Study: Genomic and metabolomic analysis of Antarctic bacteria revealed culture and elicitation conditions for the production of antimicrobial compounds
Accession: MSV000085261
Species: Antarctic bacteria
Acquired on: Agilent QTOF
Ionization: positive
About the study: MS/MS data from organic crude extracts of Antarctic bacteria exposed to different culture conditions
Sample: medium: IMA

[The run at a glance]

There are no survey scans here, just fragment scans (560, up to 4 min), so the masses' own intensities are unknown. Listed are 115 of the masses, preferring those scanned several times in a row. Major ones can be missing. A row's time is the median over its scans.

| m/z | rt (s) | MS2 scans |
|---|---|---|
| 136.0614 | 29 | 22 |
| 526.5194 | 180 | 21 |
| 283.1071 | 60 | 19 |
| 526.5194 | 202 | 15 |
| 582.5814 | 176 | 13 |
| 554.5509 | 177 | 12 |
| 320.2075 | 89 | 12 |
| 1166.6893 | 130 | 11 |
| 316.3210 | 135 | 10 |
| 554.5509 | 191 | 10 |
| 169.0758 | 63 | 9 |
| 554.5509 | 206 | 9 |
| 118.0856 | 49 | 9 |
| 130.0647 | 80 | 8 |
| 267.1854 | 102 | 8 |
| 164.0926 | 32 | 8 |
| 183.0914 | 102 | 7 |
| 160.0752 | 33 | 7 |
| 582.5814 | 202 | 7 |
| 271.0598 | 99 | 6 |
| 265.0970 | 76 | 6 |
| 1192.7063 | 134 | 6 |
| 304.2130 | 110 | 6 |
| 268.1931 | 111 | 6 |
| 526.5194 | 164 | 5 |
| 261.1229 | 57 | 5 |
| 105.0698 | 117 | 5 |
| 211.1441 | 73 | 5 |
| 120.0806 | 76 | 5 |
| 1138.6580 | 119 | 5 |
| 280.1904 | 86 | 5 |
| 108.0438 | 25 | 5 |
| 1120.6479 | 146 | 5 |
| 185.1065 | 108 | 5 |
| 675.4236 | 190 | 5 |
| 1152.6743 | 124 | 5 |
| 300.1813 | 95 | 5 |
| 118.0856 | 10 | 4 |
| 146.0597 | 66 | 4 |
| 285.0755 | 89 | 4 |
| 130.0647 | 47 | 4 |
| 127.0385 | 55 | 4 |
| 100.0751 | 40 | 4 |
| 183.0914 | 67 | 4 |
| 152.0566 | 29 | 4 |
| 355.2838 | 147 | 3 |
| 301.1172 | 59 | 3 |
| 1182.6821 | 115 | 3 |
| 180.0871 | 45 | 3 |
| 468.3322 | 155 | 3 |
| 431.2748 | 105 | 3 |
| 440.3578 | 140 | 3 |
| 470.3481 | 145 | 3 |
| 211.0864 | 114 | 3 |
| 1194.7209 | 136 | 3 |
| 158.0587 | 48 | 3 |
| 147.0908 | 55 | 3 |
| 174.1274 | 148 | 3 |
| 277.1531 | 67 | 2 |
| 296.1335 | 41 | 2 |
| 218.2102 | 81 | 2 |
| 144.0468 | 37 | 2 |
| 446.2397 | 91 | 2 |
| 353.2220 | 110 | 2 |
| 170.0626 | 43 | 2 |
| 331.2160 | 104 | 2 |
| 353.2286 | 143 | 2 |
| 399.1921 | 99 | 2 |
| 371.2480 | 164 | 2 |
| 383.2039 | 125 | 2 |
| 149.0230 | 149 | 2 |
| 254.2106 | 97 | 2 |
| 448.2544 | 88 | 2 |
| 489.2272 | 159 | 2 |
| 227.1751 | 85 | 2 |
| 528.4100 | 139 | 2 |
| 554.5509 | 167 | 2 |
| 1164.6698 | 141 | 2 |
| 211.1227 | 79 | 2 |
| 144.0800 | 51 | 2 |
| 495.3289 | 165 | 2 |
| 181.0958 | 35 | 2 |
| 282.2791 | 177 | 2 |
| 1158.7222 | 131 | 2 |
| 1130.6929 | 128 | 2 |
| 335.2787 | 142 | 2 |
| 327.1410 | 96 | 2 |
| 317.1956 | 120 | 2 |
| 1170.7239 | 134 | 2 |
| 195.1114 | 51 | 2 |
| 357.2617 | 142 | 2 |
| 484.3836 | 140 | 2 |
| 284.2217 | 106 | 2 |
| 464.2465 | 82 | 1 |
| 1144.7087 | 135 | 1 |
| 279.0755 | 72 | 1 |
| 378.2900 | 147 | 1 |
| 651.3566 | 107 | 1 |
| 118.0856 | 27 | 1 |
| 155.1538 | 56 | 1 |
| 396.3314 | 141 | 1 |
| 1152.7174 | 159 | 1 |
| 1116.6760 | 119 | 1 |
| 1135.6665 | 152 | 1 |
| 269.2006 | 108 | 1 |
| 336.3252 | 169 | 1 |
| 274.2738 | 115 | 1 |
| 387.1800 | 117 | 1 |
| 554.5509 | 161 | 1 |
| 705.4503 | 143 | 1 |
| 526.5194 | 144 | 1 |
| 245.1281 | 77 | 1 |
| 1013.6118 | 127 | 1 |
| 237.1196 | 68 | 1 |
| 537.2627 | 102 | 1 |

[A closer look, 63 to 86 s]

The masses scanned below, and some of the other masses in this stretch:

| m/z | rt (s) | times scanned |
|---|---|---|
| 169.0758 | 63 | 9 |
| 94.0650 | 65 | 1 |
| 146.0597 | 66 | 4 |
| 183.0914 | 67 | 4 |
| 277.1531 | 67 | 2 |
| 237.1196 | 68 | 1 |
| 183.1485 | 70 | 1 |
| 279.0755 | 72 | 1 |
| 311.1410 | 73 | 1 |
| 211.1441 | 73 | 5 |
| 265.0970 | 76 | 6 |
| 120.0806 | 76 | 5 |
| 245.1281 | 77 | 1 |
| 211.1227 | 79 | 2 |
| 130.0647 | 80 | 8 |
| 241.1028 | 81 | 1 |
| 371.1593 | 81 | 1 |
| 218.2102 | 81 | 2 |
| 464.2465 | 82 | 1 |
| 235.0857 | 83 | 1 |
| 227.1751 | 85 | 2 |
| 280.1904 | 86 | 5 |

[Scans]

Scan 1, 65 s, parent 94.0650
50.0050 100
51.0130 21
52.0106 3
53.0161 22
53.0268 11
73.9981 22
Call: Ion formula probably C6H8N+. This scan alone may not settle the call. Much of the strong signal is not assigned to this ion.

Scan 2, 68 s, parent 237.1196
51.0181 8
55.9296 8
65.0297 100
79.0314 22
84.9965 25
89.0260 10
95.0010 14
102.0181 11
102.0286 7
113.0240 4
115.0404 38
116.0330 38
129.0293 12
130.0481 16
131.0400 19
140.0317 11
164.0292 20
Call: Small ions: 116.0330 C4H6NO3+, 102.0181 C3H4NO3+.

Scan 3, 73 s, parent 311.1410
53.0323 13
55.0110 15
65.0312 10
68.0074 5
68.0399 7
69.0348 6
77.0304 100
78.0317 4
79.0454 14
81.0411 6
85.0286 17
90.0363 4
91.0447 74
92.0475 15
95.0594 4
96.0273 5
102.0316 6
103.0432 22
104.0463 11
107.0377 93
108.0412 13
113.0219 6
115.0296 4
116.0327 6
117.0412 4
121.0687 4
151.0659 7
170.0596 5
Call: Ion formula probably C18H19N2O3+. This scan alone may not settle the call. Much of the strong signal is not assigned to this ion.

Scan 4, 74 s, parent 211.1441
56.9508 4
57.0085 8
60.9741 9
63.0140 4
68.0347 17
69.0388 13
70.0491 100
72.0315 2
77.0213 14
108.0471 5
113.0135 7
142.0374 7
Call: Ion formula probably C11H19N2O2+. This scan alone may not settle the call. Much of the strong signal is not assigned to this ion.

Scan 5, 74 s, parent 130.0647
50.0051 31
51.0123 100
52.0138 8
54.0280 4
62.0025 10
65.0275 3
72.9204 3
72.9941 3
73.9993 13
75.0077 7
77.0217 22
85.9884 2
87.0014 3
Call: Ion formula probably C9H8N+. Much of the strong signal is not assigned to this ion.

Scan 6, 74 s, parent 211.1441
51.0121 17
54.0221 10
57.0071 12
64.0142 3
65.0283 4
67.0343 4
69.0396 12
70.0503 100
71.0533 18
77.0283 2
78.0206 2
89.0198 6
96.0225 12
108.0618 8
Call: Ion formula probably C11H19N2O2+. This scan alone may not settle the call. Much of the strong signal is not assigned to this ion.

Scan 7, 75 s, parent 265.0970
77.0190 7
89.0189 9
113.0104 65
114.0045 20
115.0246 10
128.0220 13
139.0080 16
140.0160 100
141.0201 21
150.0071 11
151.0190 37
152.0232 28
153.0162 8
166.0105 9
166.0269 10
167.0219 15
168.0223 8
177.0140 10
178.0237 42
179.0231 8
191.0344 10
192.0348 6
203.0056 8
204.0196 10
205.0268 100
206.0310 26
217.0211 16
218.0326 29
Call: Ion formula C16H13N2O2+; adduct and structure open. This scan alone may not settle the call. Much of the strong signal is not assigned to this ion.

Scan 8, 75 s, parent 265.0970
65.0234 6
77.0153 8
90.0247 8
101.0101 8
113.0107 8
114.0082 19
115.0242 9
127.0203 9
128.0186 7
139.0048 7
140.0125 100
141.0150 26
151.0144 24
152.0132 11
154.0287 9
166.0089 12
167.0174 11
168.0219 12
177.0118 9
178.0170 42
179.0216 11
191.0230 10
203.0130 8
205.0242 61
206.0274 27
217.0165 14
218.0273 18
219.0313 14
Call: Ion formula C16H13N2O2+; adduct and structure open. This scan alone may not settle the call. Much of the strong signal is not assigned to this ion.

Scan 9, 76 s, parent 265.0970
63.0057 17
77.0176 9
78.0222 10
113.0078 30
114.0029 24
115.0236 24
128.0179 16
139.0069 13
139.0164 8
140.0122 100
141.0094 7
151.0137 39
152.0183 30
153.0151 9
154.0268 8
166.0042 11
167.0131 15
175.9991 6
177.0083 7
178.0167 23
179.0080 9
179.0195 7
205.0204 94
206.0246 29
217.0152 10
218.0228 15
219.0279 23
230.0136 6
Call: Ion formula probably C16H13N2O2+. This scan alone may not settle the call. Much of the strong signal is not assigned to this ion.

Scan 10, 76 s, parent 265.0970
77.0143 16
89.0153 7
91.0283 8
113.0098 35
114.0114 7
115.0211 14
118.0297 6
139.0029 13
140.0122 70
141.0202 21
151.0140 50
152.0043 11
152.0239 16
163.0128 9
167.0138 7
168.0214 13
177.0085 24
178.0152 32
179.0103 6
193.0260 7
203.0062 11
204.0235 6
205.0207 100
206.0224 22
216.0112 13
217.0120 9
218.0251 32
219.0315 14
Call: Ion formula probably C16H13N2O2+. This scan alone may not settle the call. Much of the strong signal is not assigned to this ion.

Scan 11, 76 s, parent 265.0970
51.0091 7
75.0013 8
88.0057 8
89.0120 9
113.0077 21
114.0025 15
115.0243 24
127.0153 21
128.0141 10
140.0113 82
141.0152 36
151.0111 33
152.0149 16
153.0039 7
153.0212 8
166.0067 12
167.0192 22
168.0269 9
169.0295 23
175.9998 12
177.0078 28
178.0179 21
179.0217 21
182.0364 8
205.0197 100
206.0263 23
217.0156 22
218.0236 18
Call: Ion formula probably C16H13N2O2+. This scan alone may not settle the call. Much of the strong signal is not assigned to this ion.

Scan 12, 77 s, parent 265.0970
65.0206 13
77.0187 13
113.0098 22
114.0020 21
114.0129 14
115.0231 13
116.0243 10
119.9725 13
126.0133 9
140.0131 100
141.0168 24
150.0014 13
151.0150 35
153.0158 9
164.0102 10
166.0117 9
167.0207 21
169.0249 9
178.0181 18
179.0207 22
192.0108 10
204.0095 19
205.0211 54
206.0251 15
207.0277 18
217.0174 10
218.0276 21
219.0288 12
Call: Ion formula probably C16H13N2O2+. This scan alone may not settle the call. Much of the strong signal is not assigned to this ion.

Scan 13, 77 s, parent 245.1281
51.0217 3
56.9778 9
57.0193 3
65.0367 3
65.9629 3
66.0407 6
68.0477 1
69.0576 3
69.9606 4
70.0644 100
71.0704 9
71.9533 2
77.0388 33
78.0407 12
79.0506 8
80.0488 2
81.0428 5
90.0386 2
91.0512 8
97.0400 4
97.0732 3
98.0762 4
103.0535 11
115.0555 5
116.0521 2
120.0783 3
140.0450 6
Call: [M+H]+ of C14H16N2O2; a weak lead is cyclo(L-Phe-D-Pro), O=C1NC(Cc2ccccc2)C(=O)N2CCCC12 or something close to it.
Annotated peaks:
  70.0644 = C4H8N+
  77.0388 = C6H5+
  91.0512 = C2H7N2O2+
  97.0400 = C4H5N2O+
  103.0535 = C8H7+
  115.0555 = C9H7+

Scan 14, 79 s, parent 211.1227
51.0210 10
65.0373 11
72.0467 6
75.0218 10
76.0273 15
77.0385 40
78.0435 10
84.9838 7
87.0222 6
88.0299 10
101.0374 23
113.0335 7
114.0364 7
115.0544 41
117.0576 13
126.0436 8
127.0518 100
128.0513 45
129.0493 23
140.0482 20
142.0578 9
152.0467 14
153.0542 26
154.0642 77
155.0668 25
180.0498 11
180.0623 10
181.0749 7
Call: Ion formula probably C14H15N2+. This scan alone may not settle the call. Much of the strong signal is not assigned to this ion.

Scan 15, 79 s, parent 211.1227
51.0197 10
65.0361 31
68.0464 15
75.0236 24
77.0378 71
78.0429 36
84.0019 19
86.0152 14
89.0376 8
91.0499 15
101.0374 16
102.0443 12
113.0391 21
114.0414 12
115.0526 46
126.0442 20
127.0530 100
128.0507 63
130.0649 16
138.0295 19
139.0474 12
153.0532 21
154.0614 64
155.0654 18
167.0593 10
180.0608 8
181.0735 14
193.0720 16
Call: Ion C14H15N2+, likely [M+H]+ of C14H14N2; structure open. This scan alone may not settle the call.
Annotated peaks:
  77.0378 = C6H5+
  89.0376 = C7H5+
  101.0374 = C8H5+
  113.0391 = C9H5+ loss of C5H10N2
  115.0526 = C9H7+ loss of C5H8N2
  127.0530 = C10H7+ loss of C4H8N2
  128.0507 = C9H6N+ loss of C5H9N
  130.0649 = C9H8N+ loss of C5H7N
  167.0593 = C11H7N2+ loss of C3H8

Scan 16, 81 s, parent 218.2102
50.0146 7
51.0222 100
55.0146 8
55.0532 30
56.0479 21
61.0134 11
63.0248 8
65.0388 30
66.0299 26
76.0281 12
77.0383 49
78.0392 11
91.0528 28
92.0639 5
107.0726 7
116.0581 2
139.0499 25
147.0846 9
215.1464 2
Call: Ion formula probably C12H28NO2+. This scan alone may not settle the call.
Annotated peaks:
  51.0222 = C4H3+
  55.0532 = C4H7+
  56.0479 = C3H6N+
  65.0388 = C5H5+

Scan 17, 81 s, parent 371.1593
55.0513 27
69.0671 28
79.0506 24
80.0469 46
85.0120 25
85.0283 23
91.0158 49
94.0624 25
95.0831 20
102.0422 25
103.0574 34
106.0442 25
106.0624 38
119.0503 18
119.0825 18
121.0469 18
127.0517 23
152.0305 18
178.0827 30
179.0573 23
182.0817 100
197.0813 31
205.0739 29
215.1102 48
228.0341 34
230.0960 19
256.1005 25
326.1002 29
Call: Precursor loses C2H7N to 326.1002. Small ions: 85.0283 C4H5O2+.

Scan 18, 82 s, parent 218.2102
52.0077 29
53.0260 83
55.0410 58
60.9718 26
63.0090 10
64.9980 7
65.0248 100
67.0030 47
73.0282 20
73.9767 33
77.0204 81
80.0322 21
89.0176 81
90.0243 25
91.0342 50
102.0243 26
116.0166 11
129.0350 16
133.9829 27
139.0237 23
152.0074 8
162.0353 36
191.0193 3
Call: Ion formula probably C12H28NO2+. This scan alone may not settle the call. Much of the strong signal is not assigned to this ion.

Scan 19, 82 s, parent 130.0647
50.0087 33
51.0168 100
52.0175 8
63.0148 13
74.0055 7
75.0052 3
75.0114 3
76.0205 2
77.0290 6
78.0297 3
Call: Ion formula probably C9H8N+. Much of the strong signal is not assigned to this ion.

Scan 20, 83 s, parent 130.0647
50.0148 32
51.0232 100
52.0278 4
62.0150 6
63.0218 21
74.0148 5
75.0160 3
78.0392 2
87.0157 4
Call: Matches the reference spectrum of Quinoline. Formula C9H7N, ion [M+H]+, structure c1ccc2ncccc2c1. No standard was run, so an isomer is possible.
Annotated peaks:
  51.0232 = C4H3+ loss of C5H5N
  63.0218 = C5H3+ loss of C4H5N

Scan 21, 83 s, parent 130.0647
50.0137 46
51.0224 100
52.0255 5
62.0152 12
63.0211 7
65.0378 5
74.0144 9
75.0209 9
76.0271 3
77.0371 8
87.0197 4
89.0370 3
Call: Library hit: Quinoline; C9H7N; [M+H]+; c1ccc2ncccc2c1. Stereochemistry is not determined.
Annotated peaks:
  51.0224 = C4H3+ loss of C5H5N
  63.0211 = C5H3+ loss of C4H5N
  77.0371 = C6H5+ phenyl

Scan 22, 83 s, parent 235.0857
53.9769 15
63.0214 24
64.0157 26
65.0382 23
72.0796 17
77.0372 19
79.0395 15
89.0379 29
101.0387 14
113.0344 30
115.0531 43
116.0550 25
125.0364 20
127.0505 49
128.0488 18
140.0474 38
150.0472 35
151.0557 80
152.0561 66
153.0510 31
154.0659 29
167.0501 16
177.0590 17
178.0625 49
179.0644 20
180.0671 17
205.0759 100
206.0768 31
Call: Ion formula C15H11N2O+; adduct and structure open. This scan alone may not settle the call.

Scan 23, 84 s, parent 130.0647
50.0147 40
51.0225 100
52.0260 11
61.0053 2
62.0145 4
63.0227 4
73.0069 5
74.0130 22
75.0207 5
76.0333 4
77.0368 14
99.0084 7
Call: C9H7N, seen as [M+H]+. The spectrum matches Quinoline, c1ccc2ncccc2c1 (MSI level 2). (Organoheterocyclic compounds / Quinolines and derivatives).
Annotated peaks:
  51.0225 = C4H3+ loss of C5H5N
  63.0227 = C5H3+ loss of C4H5N
  77.0368 = C6H5+ phenyl

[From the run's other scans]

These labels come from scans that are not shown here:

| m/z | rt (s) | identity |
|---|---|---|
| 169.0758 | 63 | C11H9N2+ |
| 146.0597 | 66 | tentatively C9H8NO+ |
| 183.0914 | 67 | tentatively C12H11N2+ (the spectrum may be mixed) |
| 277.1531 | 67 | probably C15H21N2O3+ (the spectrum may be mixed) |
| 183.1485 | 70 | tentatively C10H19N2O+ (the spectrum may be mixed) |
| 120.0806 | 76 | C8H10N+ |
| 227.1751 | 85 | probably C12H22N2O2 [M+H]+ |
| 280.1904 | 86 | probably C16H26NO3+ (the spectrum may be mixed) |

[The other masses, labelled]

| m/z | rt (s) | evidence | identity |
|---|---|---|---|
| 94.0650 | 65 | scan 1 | tentatively C6H8N+ (the spectrum may be mixed) |
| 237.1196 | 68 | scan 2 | unassigned |
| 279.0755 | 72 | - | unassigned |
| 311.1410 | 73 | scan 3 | tentatively C18H19N2O3+ (the spectrum may be mixed) |
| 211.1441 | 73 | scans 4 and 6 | tentatively C11H19N2O2+ (the spectrum may be mixed) |
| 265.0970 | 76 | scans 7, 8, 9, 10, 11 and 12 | probably C16H13N2O2+ (the spectrum may be mixed) |
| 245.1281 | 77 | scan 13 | tentatively cyclo(L-Phe-D-Pro) or an isomer, C14H16N2O2 [M+H]+ |
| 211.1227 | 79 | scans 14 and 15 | probably C14H14N2 [M+H]+ |
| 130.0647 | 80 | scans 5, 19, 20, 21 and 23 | putatively Quinoline, C9H7N [M+H]+ |
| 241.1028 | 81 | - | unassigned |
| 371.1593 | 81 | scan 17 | unassigned |
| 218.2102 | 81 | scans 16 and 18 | tentatively C12H28NO2+ |
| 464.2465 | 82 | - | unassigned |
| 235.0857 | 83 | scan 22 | probably C15H11N2O+ |